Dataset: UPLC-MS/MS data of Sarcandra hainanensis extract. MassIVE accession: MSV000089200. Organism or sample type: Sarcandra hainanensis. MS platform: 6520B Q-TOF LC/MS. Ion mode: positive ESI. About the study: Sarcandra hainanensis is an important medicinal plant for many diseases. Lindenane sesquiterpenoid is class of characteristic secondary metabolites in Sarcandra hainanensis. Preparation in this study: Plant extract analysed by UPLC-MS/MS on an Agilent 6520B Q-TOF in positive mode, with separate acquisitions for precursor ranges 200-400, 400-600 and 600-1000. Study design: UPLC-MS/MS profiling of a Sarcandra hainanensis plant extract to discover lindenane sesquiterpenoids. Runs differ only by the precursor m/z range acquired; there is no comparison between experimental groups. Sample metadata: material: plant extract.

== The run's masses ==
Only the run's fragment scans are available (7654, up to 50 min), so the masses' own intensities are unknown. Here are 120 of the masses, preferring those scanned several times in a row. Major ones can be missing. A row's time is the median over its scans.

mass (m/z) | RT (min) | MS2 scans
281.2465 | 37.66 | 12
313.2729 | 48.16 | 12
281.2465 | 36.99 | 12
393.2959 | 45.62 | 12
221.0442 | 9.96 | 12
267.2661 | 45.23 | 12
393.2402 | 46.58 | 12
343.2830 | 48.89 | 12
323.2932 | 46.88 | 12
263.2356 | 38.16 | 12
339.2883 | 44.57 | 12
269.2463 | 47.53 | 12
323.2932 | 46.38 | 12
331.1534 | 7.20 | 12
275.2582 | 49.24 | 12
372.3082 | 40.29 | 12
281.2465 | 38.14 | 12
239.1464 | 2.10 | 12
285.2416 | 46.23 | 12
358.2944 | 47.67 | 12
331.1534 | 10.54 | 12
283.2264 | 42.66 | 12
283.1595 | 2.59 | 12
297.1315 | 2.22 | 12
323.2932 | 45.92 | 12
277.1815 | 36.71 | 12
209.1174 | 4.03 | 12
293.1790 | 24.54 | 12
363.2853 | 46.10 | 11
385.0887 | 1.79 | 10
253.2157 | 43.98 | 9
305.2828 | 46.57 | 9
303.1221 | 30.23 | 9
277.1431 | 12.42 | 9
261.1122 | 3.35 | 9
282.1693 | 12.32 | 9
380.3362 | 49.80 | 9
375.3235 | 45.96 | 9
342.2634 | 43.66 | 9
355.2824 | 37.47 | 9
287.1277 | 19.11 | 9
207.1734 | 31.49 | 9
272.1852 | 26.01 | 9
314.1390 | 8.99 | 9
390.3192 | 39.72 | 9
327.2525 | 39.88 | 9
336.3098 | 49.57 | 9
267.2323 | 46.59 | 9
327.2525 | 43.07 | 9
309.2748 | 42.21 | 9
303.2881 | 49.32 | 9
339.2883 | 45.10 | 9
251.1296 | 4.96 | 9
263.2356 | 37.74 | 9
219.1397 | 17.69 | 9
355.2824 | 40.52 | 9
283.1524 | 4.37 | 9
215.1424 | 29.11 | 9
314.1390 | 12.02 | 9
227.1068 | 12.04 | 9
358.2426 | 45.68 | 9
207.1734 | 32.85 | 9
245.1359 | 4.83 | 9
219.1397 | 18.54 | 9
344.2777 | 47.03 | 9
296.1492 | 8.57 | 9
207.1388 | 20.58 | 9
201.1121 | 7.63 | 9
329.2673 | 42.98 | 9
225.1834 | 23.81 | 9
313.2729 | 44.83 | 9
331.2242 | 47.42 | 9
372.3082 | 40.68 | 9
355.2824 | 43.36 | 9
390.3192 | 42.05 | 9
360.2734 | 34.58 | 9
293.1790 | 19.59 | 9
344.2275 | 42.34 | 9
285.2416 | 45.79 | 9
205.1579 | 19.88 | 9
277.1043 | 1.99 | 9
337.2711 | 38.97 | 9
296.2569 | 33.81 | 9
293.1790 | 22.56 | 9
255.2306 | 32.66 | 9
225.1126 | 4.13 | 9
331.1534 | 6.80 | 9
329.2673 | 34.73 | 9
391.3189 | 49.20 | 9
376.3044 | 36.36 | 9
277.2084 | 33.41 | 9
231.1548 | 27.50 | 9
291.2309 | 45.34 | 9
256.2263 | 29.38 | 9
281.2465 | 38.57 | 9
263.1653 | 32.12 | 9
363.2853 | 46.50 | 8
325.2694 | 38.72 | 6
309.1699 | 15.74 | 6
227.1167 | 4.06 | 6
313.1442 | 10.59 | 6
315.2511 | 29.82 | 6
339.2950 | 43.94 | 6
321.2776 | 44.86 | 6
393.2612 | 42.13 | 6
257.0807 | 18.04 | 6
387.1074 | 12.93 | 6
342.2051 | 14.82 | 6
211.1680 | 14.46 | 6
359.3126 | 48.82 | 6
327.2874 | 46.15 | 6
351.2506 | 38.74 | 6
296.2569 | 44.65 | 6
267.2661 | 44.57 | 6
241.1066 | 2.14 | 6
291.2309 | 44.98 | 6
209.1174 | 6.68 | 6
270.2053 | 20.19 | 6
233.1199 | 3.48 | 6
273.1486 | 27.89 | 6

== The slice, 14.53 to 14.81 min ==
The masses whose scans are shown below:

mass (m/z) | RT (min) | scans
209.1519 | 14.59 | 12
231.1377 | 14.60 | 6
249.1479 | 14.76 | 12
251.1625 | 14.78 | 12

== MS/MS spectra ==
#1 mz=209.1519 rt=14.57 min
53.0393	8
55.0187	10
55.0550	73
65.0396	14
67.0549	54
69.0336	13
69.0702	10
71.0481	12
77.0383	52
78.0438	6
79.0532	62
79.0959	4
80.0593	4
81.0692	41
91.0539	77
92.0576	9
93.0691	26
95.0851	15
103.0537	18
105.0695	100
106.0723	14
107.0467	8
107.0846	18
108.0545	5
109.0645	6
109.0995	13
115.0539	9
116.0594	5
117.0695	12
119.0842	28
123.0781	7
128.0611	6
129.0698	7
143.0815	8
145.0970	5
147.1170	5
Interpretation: The ion is C13H21O2+. Confidence 1.00.
Annotated peaks: m/z 53.0393 C4H5+ (loss of C9H16O2); m/z 55.0187 C3H3O+ (loss of C10H18O); m/z 55.0550 C4H7+ (loss of C9H14O2); m/z 65.0396 C5H5+ (loss of C8H16O2); m/z 67.0549 C5H7+ (loss of C8H14O2); m/z 69.0336 C4H5O+ (loss of C9H16O); m/z 69.0702 C5H9+ (loss of C8H12O2); m/z 71.0481 C4H7O+ (loss of C9H14O); m/z 77.0383 C6H5+ (loss of C7H16O2); m/z 79.0532 C6H7+ (loss of C7H14O2); m/z 81.0692 C6H9+ (loss of C7H12O2); m/z 91.0539 C7H7+ (loss of C6H14O2); m/z 93.0691 C7H9+ (loss of C6H12O2); m/z 95.0851 C7H11+ (loss of C6H10O2); m/z 103.0537 C8H7+; m/z 105.0695 C8H9+ (loss of C5H12O2); m/z 107.0846 C8H11+ (loss of C5H10O2); m/z 109.0645 C7H9O+ (loss of C6H12O); m/z 109.0995 C8H13+ (loss of C5H8O2); m/z 119.0842 C9H11+ (loss of C4H10O2); m/z 147.1170 C11H15+ (loss of C2H6O2)

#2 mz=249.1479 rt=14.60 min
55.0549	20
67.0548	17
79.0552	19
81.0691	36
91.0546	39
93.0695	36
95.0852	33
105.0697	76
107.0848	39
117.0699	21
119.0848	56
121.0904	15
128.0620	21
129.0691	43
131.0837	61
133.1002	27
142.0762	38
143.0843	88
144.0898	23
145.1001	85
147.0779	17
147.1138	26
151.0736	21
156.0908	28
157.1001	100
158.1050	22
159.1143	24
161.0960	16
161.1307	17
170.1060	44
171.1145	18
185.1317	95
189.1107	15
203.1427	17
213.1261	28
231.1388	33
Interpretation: The ion is C15H21O3+. Confidence 1.00.
Annotated peaks: m/z 55.0549 C4H7+ (loss of C11H14O3); m/z 67.0548 C5H7+ (loss of C10H14O3); m/z 79.0552 C6H7+ (loss of C9H14O3); m/z 81.0691 C6H9+ (loss of C9H12O3); m/z 91.0546 C7H7+ (loss of C8H14O3); m/z 93.0695 C7H9+ (loss of C8H12O3); m/z 95.0852 C7H11+ (loss of C8H10O3); m/z 105.0697 C8H9+ (loss of C7H12O3); m/z 107.0848 C8H11+ (loss of C7H10O3); m/z 117.0699 C9H9+ (loss of C6H12O3); m/z 119.0848 C9H11+ (loss of C6H10O3); m/z 143.0843 C11H11+ (loss of C4H10O3); m/z 151.0736 C9H11O2+ (loss of C6H10O); m/z 157.1001 C12H13+ (loss of C3H8O3); m/z 161.0960 C11H13O+ (loss of C4H8O2); m/z 161.1307 C12H17+ (loss of C3H4O3); m/z 171.1145 C13H15+ (loss of C2H6O3); m/z 185.1317 C14H17+ (loss of CH2O2 + H2O); m/z 203.1427 C14H19O+ (loss of CH2O2); m/z 213.1261 C15H17O+ (loss of 2 H2O); m/z 231.1388 C15H19O2+ (loss of H2O)

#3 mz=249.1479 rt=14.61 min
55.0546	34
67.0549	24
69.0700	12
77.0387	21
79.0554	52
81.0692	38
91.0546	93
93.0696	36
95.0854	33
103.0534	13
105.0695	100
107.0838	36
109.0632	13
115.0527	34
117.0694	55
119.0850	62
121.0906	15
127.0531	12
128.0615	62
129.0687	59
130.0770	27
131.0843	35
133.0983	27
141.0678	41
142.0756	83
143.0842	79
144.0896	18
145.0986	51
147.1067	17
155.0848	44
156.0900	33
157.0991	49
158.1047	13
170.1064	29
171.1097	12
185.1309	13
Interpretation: Likely formula C15H20O3 ([M+H]+, ion C15H21O3+). Confidence 0.95. Likely class: Prenol lipids.
Annotated peaks: m/z 55.0546 C4H7+ (loss of C11H14O3); m/z 67.0549 C5H7+ (loss of C10H14O3); m/z 69.0700 C5H9+ (loss of C10H12O3); m/z 77.0387 C6H5+ (loss of C9H16O3); m/z 79.0554 C6H7+ (loss of C9H14O3); m/z 81.0692 C6H9+ (loss of C9H12O3); m/z 91.0546 C7H7+ (loss of C8H14O3); m/z 93.0696 C7H9+ (loss of C8H12O3); m/z 95.0854 C7H11+ (loss of C8H10O3); m/z 103.0534 C8H7+ (loss of C7H14O3); m/z 105.0695 C8H9+ (loss of C7H12O3); m/z 107.0838 C8H11+ (loss of C7H10O3); m/z 109.0632 C7H9O+ (loss of C8H12O2); m/z 115.0527 C9H7+ (loss of C6H14O3); m/z 117.0694 C9H9+ (loss of C6H12O3); m/z 119.0850 C9H11+ (loss of C6H10O3); m/z 127.0531 C10H7+; m/z 143.0842 C11H11+ (loss of C4H10O3); m/z 155.0848 C12H11+; m/z 157.0991 C12H13+ (loss of C3H8O3); m/z 185.1309 C14H17+ (loss of CH2O2 + H2O)

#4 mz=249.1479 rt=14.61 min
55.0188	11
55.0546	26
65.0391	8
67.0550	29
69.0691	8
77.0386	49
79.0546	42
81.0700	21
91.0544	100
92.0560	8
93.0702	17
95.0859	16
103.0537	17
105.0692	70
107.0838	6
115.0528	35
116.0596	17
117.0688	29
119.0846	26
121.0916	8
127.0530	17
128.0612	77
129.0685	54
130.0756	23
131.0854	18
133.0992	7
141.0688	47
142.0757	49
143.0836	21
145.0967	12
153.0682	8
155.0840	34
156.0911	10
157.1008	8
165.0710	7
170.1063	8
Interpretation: Likely formula C15H20O3 ([M+H]+, ion C15H21O3+). Confidence 0.96.
Annotated peaks: m/z 55.0188 C3H3O+ (loss of C12H18O2); m/z 55.0546 C4H7+ (loss of C11H14O3); m/z 65.0391 C5H5+ (loss of C10H16O3); m/z 67.0550 C5H7+ (loss of C10H14O3); m/z 69.0691 C5H9+ (loss of C10H12O3); m/z 77.0386 C6H5+ (loss of C9H16O3); m/z 79.0546 C6H7+ (loss of C9H14O3); m/z 81.0700 C6H9+ (loss of C9H12O3); m/z 91.0544 C7H7+ (loss of C8H14O3); m/z 93.0702 C7H9+ (loss of C8H12O3); m/z 95.0859 C7H11+ (loss of C8H10O3); m/z 103.0537 C8H7+ (loss of C7H14O3); m/z 105.0692 C8H9+ (loss of C7H12O3); m/z 107.0838 C8H11+ (loss of C7H10O3); m/z 115.0528 C9H7+ (loss of C6H14O3); m/z 117.0688 C9H9+ (loss of C6H12O3); m/z 119.0846 C9H11+ (loss of C6H10O3); m/z 127.0530 C10H7+; m/z 143.0836 C11H11+ (loss of C4H10O3); m/z 153.0682 C12H9+; m/z 155.0840 C12H11+; m/z 157.1008 C12H13+ (loss of C3H8O3)

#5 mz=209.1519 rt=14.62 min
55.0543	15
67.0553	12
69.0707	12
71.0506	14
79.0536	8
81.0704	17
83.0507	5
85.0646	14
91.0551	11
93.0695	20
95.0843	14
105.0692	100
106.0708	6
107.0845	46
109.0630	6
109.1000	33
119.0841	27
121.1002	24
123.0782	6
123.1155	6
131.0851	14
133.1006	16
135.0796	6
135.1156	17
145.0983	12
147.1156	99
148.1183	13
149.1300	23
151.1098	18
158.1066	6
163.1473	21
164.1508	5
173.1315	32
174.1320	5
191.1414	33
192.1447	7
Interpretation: The ion is C13H21O2+. Confidence 1.00.
Annotated peaks: m/z 55.0543 C4H7+ (loss of C9H14O2); m/z 67.0553 C5H7+ (loss of C8H14O2); m/z 69.0707 C5H9+ (loss of C8H12O2); m/z 79.0536 C6H7+ (loss of C7H14O2); m/z 81.0704 C6H9+ (loss of C7H12O2); m/z 85.0646 C5H9O+ (loss of C8H12O); m/z 91.0551 C7H7+ (loss of C6H14O2); m/z 93.0695 C7H9+ (loss of C6H12O2); m/z 95.0843 C7H11+ (loss of C6H10O2); m/z 105.0692 C8H9+ (loss of C5H12O2); m/z 107.0845 C8H11+ (loss of C5H10O2); m/z 109.0630 C7H9O+ (loss of C6H12O); m/z 109.1000 C8H13+ (loss of C5H8O2); m/z 119.0841 C9H11+ (loss of C4H10O2); m/z 123.1155 C9H15+ (loss of C4H6O2); m/z 135.0796 C9H11O+ (loss of C4H10O); m/z 135.1156 C10H15+ (loss of C3H6O2); m/z 147.1156 C11H15+ (loss of C2H6O2); m/z 151.1098 C10H15O+ (loss of C3H6O); m/z 163.1473 C12H19+ (loss of CH2O2); m/z 173.1315 C13H17+ (loss of 2 H2O); m/z 191.1414 C13H19O+ (loss of H2O)

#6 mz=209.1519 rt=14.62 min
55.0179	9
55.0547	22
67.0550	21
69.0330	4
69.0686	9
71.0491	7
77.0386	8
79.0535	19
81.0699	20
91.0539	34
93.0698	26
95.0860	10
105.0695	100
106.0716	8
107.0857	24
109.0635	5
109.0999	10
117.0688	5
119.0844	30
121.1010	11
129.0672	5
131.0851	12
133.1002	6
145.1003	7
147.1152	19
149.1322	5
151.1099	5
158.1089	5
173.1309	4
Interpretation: The ion is C13H21O2+. Confidence 0.99.
Annotated peaks: m/z 55.0179 C3H3O+ (loss of C10H18O); m/z 55.0547 C4H7+ (loss of C9H14O2); m/z 67.0550 C5H7+ (loss of C8H14O2); m/z 69.0330 C4H5O+ (loss of C9H16O); m/z 69.0686 C5H9+ (loss of C8H12O2); m/z 71.0491 C4H7O+ (loss of C9H14O); m/z 77.0386 C6H5+ (loss of C7H16O2); m/z 79.0535 C6H7+ (loss of C7H14O2); m/z 81.0699 C6H9+ (loss of C7H12O2); m/z 91.0539 C7H7+ (loss of C6H14O2); m/z 93.0698 C7H9+ (loss of C6H12O2); m/z 95.0860 C7H11+ (loss of C6H10O2); m/z 105.0695 C8H9+ (loss of C5H12O2); m/z 107.0857 C8H11+ (loss of C5H10O2); m/z 109.0635 C7H9O+ (loss of C6H12O); m/z 109.0999 C8H13+ (loss of C5H8O2); m/z 119.0844 C9H11+ (loss of C4H10O2); m/z 147.1152 C11H15+ (loss of C2H6O2); m/z 149.1322 C11H17+ (loss of C2H4O2); m/z 151.1099 C10H15O+ (loss of C3H6O); m/z 173.1309 C13H17+ (loss of 2 H2O)

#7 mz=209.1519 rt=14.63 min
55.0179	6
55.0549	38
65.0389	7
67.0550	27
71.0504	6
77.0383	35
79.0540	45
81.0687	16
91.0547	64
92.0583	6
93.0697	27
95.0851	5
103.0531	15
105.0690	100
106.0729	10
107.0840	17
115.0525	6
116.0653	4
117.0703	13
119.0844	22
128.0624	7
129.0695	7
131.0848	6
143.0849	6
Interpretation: The ion is C13H21O2+. Confidence 0.99.
Annotated peaks: m/z 55.0179 C3H3O+ (loss of C10H18O); m/z 55.0549 C4H7+ (loss of C9H14O2); m/z 65.0389 C5H5+ (loss of C8H16O2); m/z 67.0550 C5H7+ (loss of C8H14O2); m/z 77.0383 C6H5+ (loss of C7H16O2); m/z 79.0540 C6H7+ (loss of C7H14O2); m/z 81.0687 C6H9+ (loss of C7H12O2); m/z 91.0547 C7H7+ (loss of C6H14O2); m/z 93.0697 C7H9+ (loss of C6H12O2); m/z 95.0851 C7H11+ (loss of C6H10O2); m/z 103.0531 C8H7+; m/z 105.0690 C8H9+ (loss of C5H12O2); m/z 107.0840 C8H11+ (loss of C5H10O2); m/z 119.0844 C9H11+ (loss of C4H10O2); m/z 143.0849 C11H11+

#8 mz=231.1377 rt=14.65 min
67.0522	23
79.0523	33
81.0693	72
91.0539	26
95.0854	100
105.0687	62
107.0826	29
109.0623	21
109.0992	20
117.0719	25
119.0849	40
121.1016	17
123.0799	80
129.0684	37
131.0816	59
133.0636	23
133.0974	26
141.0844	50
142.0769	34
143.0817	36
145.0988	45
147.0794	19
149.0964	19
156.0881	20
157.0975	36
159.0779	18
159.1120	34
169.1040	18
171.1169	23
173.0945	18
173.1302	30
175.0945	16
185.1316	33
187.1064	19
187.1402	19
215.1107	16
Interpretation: The ion is C15H19O2+. Confidence 0.99.
Annotated peaks: m/z 79.0523 C6H7+ (loss of C9H12O2); m/z 81.0693 C6H9+ (loss of C9H10O2); m/z 91.0539 C7H7+ (loss of C8H12O2); m/z 95.0854 C7H11+ (loss of C8H8O2); m/z 105.0687 C8H9+ (loss of C7H10O2); m/z 109.0992 C8H13+ (loss of C7H6O2); m/z 119.0849 C9H11+ (loss of C6H8O2); m/z 123.0799 C8H11O+ (loss of C7H8O); m/z 133.0636 C9H9O+ (loss of C6H10O); m/z 147.0794 C10H11O+ (loss of C5H8O); m/z 149.0964 C10H13O+ (loss of C5H6O); m/z 171.1169 C13H15+ (loss of C2H4O2); m/z 173.0945 C12H13O+ (loss of C3H6O); m/z 173.1302 C13H17+ (loss of C2H2O2); m/z 185.1316 C14H17+ (loss of CH2O2)

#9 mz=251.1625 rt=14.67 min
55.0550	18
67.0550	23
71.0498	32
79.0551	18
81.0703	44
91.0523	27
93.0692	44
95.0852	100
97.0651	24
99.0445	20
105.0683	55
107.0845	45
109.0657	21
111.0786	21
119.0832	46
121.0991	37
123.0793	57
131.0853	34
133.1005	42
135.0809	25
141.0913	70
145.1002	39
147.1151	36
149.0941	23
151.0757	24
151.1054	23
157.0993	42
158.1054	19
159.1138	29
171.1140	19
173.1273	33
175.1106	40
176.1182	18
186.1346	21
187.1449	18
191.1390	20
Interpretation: Likely formula C15H22O3 ([M+H]+, ion C15H23O3+). Confidence 0.82.
Annotated peaks: m/z 55.0550 C4H7+ (loss of C11H16O3); m/z 67.0550 C5H7+ (loss of C10H16O3); m/z 71.0498 C4H7O+ (loss of C11H16O2); m/z 79.0551 C6H7+ (loss of C9H16O3); m/z 81.0703 C6H9+ (loss of C9H14O3); m/z 91.0523 C7H7+ (loss of C8H16O3); m/z 93.0692 C7H9+ (loss of C8H14O3); m/z 95.0852 C7H11+ (loss of C8H12O3); m/z 97.0651 C6H9O+ (loss of C9H14O2); m/z 99.0445 C5H7O2+ (loss of C10H16O); m/z 105.0683 C8H9+ (loss of C7H14O3); m/z 107.0845 C8H11+ (loss of C7H12O3); m/z 109.0657 C7H9O+ (loss of C8H14O2); m/z 111.0786 C7H11O+ (loss of C8H12O2); m/z 123.0793 C8H11O+ (loss of C7H12O2); m/z 135.0809 C9H11O+ (loss of C6H12O2); m/z 141.0913 C8H13O2+ (loss of C7H10O); m/z 147.1151 C11H15+ (loss of C4H8O3); m/z 149.0941 C10H13O+ (loss of C5H10O2); m/z 151.0757 C9H11O2+ (loss of C6H12O); m/z 157.0993 C12H13+; m/z 175.1106 C12H15O+ (loss of C3H8O2)

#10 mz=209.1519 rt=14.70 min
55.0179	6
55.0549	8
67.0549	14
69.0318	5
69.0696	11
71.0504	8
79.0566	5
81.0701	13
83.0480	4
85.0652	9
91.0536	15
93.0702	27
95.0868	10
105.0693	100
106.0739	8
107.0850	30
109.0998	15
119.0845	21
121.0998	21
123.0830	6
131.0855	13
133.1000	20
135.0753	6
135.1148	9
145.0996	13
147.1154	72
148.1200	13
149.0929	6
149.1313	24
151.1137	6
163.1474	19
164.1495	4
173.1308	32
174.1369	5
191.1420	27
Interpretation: The ion is C13H21O2+. Confidence 1.00.
Annotated peaks: m/z 55.0179 C3H3O+ (loss of C10H18O); m/z 55.0549 C4H7+ (loss of C9H14O2); m/z 67.0549 C5H7+ (loss of C8H14O2); m/z 69.0318 C4H5O+ (loss of C9H16O); m/z 69.0696 C5H9+ (loss of C8H12O2); m/z 81.0701 C6H9+ (loss of C7H12O2); m/z 83.0480 C5H7O+ (loss of C8H14O); m/z 85.0652 C5H9O+ (loss of C8H12O); m/z 91.0536 C7H7+ (loss of C6H14O2); m/z 93.0702 C7H9+ (loss of C6H12O2); m/z 105.0693 C8H9+ (loss of C5H12O2); m/z 107.0850 C8H11+ (loss of C5H10O2); m/z 109.0998 C8H13+ (loss of C5H8O2); m/z 119.0845 C9H11+ (loss of C4H10O2); m/z 135.1148 C10H15+ (loss of C3H6O2); m/z 147.1154 C11H15+ (loss of C2H6O2); m/z 149.1313 C11H17+ (loss of C2H4O2); m/z 163.1474 C12H19+ (loss of CH2O2); m/z 173.1308 C13H17+ (loss of 2 H2O); m/z 191.1420 C13H19O+ (loss of H2O)

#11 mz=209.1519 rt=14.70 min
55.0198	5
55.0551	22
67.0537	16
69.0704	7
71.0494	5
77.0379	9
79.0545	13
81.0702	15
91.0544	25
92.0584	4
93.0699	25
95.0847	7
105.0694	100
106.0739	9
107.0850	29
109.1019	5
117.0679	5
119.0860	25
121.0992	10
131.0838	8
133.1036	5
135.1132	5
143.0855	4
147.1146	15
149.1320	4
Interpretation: The ion is C13H21O2+. Confidence 1.00.
Annotated peaks: m/z 55.0551 C4H7+ (loss of C9H14O2); m/z 67.0537 C5H7+ (loss of C8H14O2); m/z 69.0704 C5H9+ (loss of C8H12O2); m/z 71.0494 C4H7O+ (loss of C9H14O); m/z 77.0379 C6H5+ (loss of C7H16O2); m/z 79.0545 C6H7+ (loss of C7H14O2); m/z 81.0702 C6H9+ (loss of C7H12O2); m/z 91.0544 C7H7+ (loss of C6H14O2); m/z 93.0699 C7H9+ (loss of C6H12O2); m/z 95.0847 C7H11+ (loss of C6H10O2); m/z 105.0694 C8H9+ (loss of C5H12O2); m/z 107.0850 C8H11+ (loss of C5H10O2); m/z 109.1019 C8H13+ (loss of C5H8O2); m/z 119.0860 C9H11+ (loss of C4H10O2); m/z 143.0855 C11H11+; m/z 147.1146 C11H15+ (loss of C2H6O2); m/z 149.1320 C11H17+ (loss of C2H4O2)

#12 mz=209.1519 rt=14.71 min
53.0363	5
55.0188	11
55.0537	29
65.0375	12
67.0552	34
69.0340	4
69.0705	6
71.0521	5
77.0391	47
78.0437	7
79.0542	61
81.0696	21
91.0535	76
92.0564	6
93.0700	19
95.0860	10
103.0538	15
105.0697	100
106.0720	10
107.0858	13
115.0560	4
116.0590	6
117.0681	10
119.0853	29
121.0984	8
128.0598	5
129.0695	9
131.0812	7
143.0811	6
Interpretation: The ion is C13H21O2+. Confidence 0.99.
Annotated peaks: m/z 55.0188 C3H3O+ (loss of C10H18O); m/z 55.0537 C4H7+ (loss of C9H14O2); m/z 65.0375 C5H5+ (loss of C8H16O2); m/z 67.0552 C5H7+ (loss of C8H14O2); m/z 69.0340 C4H5O+ (loss of C9H16O); m/z 69.0705 C5H9+ (loss of C8H12O2); m/z 77.0391 C6H5+ (loss of C7H16O2); m/z 79.0542 C6H7+ (loss of C7H14O2); m/z 81.0696 C6H9+ (loss of C7H12O2); m/z 91.0535 C7H7+ (loss of C6H14O2); m/z 93.0700 C7H9+ (loss of C6H12O2); m/z 95.0860 C7H11+ (loss of C6H10O2); m/z 103.0538 C8H7+; m/z 105.0697 C8H9+ (loss of C5H12O2); m/z 107.0858 C8H11+ (loss of C5H10O2); m/z 119.0853 C9H11+ (loss of C4H10O2)

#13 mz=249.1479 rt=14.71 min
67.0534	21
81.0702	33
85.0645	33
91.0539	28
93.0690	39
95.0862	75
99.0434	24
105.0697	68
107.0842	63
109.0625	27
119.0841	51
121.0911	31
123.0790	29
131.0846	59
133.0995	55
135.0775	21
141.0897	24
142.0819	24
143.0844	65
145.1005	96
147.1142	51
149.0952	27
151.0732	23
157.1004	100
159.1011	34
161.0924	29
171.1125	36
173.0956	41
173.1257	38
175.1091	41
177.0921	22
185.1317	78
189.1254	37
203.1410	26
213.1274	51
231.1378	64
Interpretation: Likely formula C15H20O3 ([M+H]+, ion C15H21O3+). Confidence 0.90.
Annotated peaks: m/z 67.0534 C5H7+ (loss of C10H14O3); m/z 81.0702 C6H9+ (loss of C9H12O3); m/z 85.0645 C5H9O+ (loss of C10H12O2); m/z 91.0539 C7H7+ (loss of C8H14O3); m/z 93.0690 C7H9+ (loss of C8H12O3); m/z 95.0862 C7H11+ (loss of C8H10O3); m/z 99.0434 C5H7O2+ (loss of C10H14O); m/z 105.0697 C8H9+ (loss of C7H12O3); m/z 107.0842 C8H11+ (loss of C7H10O3); m/z 119.0841 C9H11+ (loss of C6H10O3); m/z 123.0790 C8H11O+ (loss of C7H10O2); m/z 141.0897 C8H13O2+ (loss of C7H8O); m/z 143.0844 C11H11+ (loss of C4H10O3); m/z 149.0952 C10H13O+ (loss of C5H8O2); m/z 151.0732 C9H11O2+ (loss of C6H10O); m/z 157.1004 C12H13+ (loss of C3H8O3); m/z 159.1011 C8H15O3+ (loss of C7H6); m/z 173.0956 C12H13O+ (loss of C3H8O2); m/z 185.1317 C14H17+ (loss of CH2O2 + H2O); m/z 189.1254 C13H17O+ (loss of C2H4O2); m/z 203.1410 C14H19O+ (loss of CH2O2); m/z 213.1274 C15H17O+ (loss of 2 H2O); m/z 231.1378 C15H19O2+ (loss of H2O)

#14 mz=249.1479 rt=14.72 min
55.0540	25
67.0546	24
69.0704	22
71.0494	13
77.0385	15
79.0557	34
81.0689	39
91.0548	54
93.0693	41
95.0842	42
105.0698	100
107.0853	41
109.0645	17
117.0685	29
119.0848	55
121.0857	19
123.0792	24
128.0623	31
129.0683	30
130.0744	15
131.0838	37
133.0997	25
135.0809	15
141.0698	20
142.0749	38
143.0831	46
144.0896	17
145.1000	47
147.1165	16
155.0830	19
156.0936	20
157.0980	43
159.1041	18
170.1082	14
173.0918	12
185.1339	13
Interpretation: Likely formula C15H20O3 ([M+H]+, ion C15H21O3+). Confidence 0.93.
Annotated peaks: m/z 55.0540 C4H7+ (loss of C11H14O3); m/z 67.0546 C5H7+ (loss of C10H14O3); m/z 69.0704 C5H9+ (loss of C10H12O3); m/z 71.0494 C4H7O+ (loss of C11H14O2); m/z 77.0385 C6H5+ (loss of C9H16O3); m/z 81.0689 C6H9+ (loss of C9H12O3); m/z 91.0548 C7H7+ (loss of C8H14O3); m/z 93.0693 C7H9+ (loss of C8H12O3); m/z 95.0842 C7H11+ (loss of C8H10O3); m/z 105.0698 C8H9+ (loss of C7H12O3); m/z 107.0853 C8H11+ (loss of C7H10O3); m/z 109.0645 C7H9O+ (loss of C8H12O2); m/z 117.0685 C9H9+ (loss of C6H12O3); m/z 119.0848 C9H11+ (loss of C6H10O3); m/z 123.0792 C8H11O+ (loss of C7H10O2); m/z 135.0809 C9H11O+ (loss of C6H10O2); m/z 147.1165 C11H15+ (loss of C4H6O3)

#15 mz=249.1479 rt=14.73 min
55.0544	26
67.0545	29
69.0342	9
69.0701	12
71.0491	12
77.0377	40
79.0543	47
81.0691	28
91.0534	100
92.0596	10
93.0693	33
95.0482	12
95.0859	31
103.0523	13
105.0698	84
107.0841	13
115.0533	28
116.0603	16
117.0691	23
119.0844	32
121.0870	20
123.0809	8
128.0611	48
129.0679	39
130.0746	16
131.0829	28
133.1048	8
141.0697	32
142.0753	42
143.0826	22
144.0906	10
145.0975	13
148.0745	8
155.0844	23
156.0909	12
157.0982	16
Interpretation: Likely formula C15H20O3 ([M+H]+, ion C15H21O3+). Confidence 0.95. Likely class: Prenol lipids.
Annotated peaks: m/z 55.0544 C4H7+ (loss of C11H14O3); m/z 67.0545 C5H7+ (loss of C10H14O3); m/z 69.0342 C4H5O+ (loss of C11H16O2); m/z 69.0701 C5H9+ (loss of C10H12O3); m/z 71.0491 C4H7O+ (loss of C11H14O2); m/z 77.0377 C6H5+ (loss of C9H16O3); m/z 79.0543 C6H7+ (loss of C9H14O3); m/z 81.0691 C6H9+ (loss of C9H12O3); m/z 91.0534 C7H7+ (loss of C8H14O3); m/z 93.0693 C7H9+ (loss of C8H12O3); m/z 95.0482 C6H7O+ (loss of C9H14O2); m/z 95.0859 C7H11+ (loss of C8H10O3); m/z 103.0523 C8H7+ (loss of C7H14O3); m/z 105.0698 C8H9+ (loss of C7H12O3); m/z 107.0841 C8H11+ (loss of C7H10O3); m/z 115.0533 C9H7+ (loss of C6H14O3); m/z 117.0691 C9H9+ (loss of C6H12O3); m/z 119.0844 C9H11+ (loss of C6H10O3); m/z 123.0809 C8H11O+ (loss of C7H10O2); m/z 155.0844 C12H11+

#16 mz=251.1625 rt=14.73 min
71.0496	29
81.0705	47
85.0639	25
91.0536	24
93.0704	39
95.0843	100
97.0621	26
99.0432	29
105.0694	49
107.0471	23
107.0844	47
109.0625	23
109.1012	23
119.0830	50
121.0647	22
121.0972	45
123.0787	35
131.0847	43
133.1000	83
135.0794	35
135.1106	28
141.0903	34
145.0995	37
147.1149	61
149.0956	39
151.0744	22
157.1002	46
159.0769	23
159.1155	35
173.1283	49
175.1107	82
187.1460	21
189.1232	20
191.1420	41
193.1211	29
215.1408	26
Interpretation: The ion is C15H23O3+. Confidence 1.00.
Annotated peaks: m/z 71.0496 C4H7O+ (loss of C11H16O2); m/z 81.0705 C6H9+ (loss of C9H14O3); m/z 85.0639 C5H9O+ (loss of C10H14O2); m/z 91.0536 C7H7+ (loss of C8H16O3); m/z 93.0704 C7H9+ (loss of C8H14O3); m/z 95.0843 C7H11+ (loss of C8H12O3); m/z 99.0432 C5H7O2+ (loss of C10H16O); m/z 105.0694 C8H9+ (loss of C7H14O3); m/z 107.0471 C7H7O+ (loss of C8H16O2); m/z 107.0844 C8H11+ (loss of C7H12O3); m/z 109.1012 C8H13+ (loss of C7H10O3); m/z 121.0647 C8H9O+ (loss of C7H14O2); m/z 123.0787 C8H11O+ (loss of C7H12O2); m/z 135.0794 C9H11O+ (loss of C6H12O2); m/z 141.0903 C8H13O2+ (loss of C7H10O); m/z 147.1149 C11H15+ (loss of C4H8O3); m/z 149.0956 C10H13O+ (loss of C5H10O2); m/z 151.0744 C9H11O2+ (loss of C6H12O); m/z 157.1002 C12H13+; m/z 159.1155 C12H15+ (loss of C3H8O3); m/z 175.1107 C12H15O+ (loss of C3H8O2); m/z 187.1460 C14H19+ (loss of CH2O2 + H2O); m/z 191.1420 C13H19O+ (loss of C2H4O2); m/z 193.1211 C12H17O2+ (loss of C3H6O); m/z 215.1408 C15H19O+ (loss of 2 H2O)

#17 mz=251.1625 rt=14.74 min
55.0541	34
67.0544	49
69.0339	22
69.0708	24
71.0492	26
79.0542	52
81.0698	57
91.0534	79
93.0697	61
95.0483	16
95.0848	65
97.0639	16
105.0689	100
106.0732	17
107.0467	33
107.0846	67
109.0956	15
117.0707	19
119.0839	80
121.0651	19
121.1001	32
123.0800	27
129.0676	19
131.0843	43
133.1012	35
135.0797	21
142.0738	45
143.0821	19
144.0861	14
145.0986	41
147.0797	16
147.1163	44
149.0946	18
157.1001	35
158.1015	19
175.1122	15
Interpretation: Likely formula C15H22O3 ([M+H]+, ion C15H23O3+). Confidence 0.88.
Annotated peaks: m/z 55.0541 C4H7+ (loss of C11H16O3); m/z 67.0544 C5H7+ (loss of C10H16O3); m/z 69.0339 C4H5O+ (loss of C11H18O2); m/z 69.0708 C5H9+ (loss of C10H14O3); m/z 71.0492 C4H7O+ (loss of C11H16O2); m/z 79.0542 C6H7+ (loss of C9H16O3); m/z 81.0698 C6H9+ (loss of C9H14O3); m/z 91.0534 C7H7+ (loss of C8H16O3); m/z 93.0697 C7H9+ (loss of C8H14O3); m/z 95.0483 C6H7O+ (loss of C9H16O2); m/z 95.0848 C7H11+ (loss of C8H12O3); m/z 97.0639 C6H9O+ (loss of C9H14O2); m/z 105.0689 C8H9+ (loss of C7H14O3); m/z 107.0846 C8H11+ (loss of C7H12O3); m/z 117.0707 C9H9+ (loss of C6H14O3); m/z 119.0839 C9H11+ (loss of C6H12O3); m/z 121.0651 C8H9O+ (loss of C7H14O2); m/z 123.0800 C8H11O+ (loss of C7H12O2); m/z 135.0797 C9H11O+ (loss of C6H12O2); m/z 147.0797 C10H11O+ (loss of C5H12O2); m/z 147.1163 C11H15+ (loss of C4H8O3); m/z 149.0946 C10H13O+ (loss of C5H10O2); m/z 157.1001 C12H13+; m/z 175.1122 C12H15O+ (loss of C3H8O2)

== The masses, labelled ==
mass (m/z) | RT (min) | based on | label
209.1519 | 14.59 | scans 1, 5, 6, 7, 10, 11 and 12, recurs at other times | C13H21O2+ (perhaps background, or a peak's tail)
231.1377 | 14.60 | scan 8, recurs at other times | C15H19O2+ (perhaps background, or a peak's tail)
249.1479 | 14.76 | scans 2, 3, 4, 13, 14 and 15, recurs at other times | probably C15H20O3 [M+H]+ (perhaps background, or a peak's tail)
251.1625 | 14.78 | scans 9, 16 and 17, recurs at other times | probably C15H22O3 [M+H]+ (perhaps background, or a peak's tail)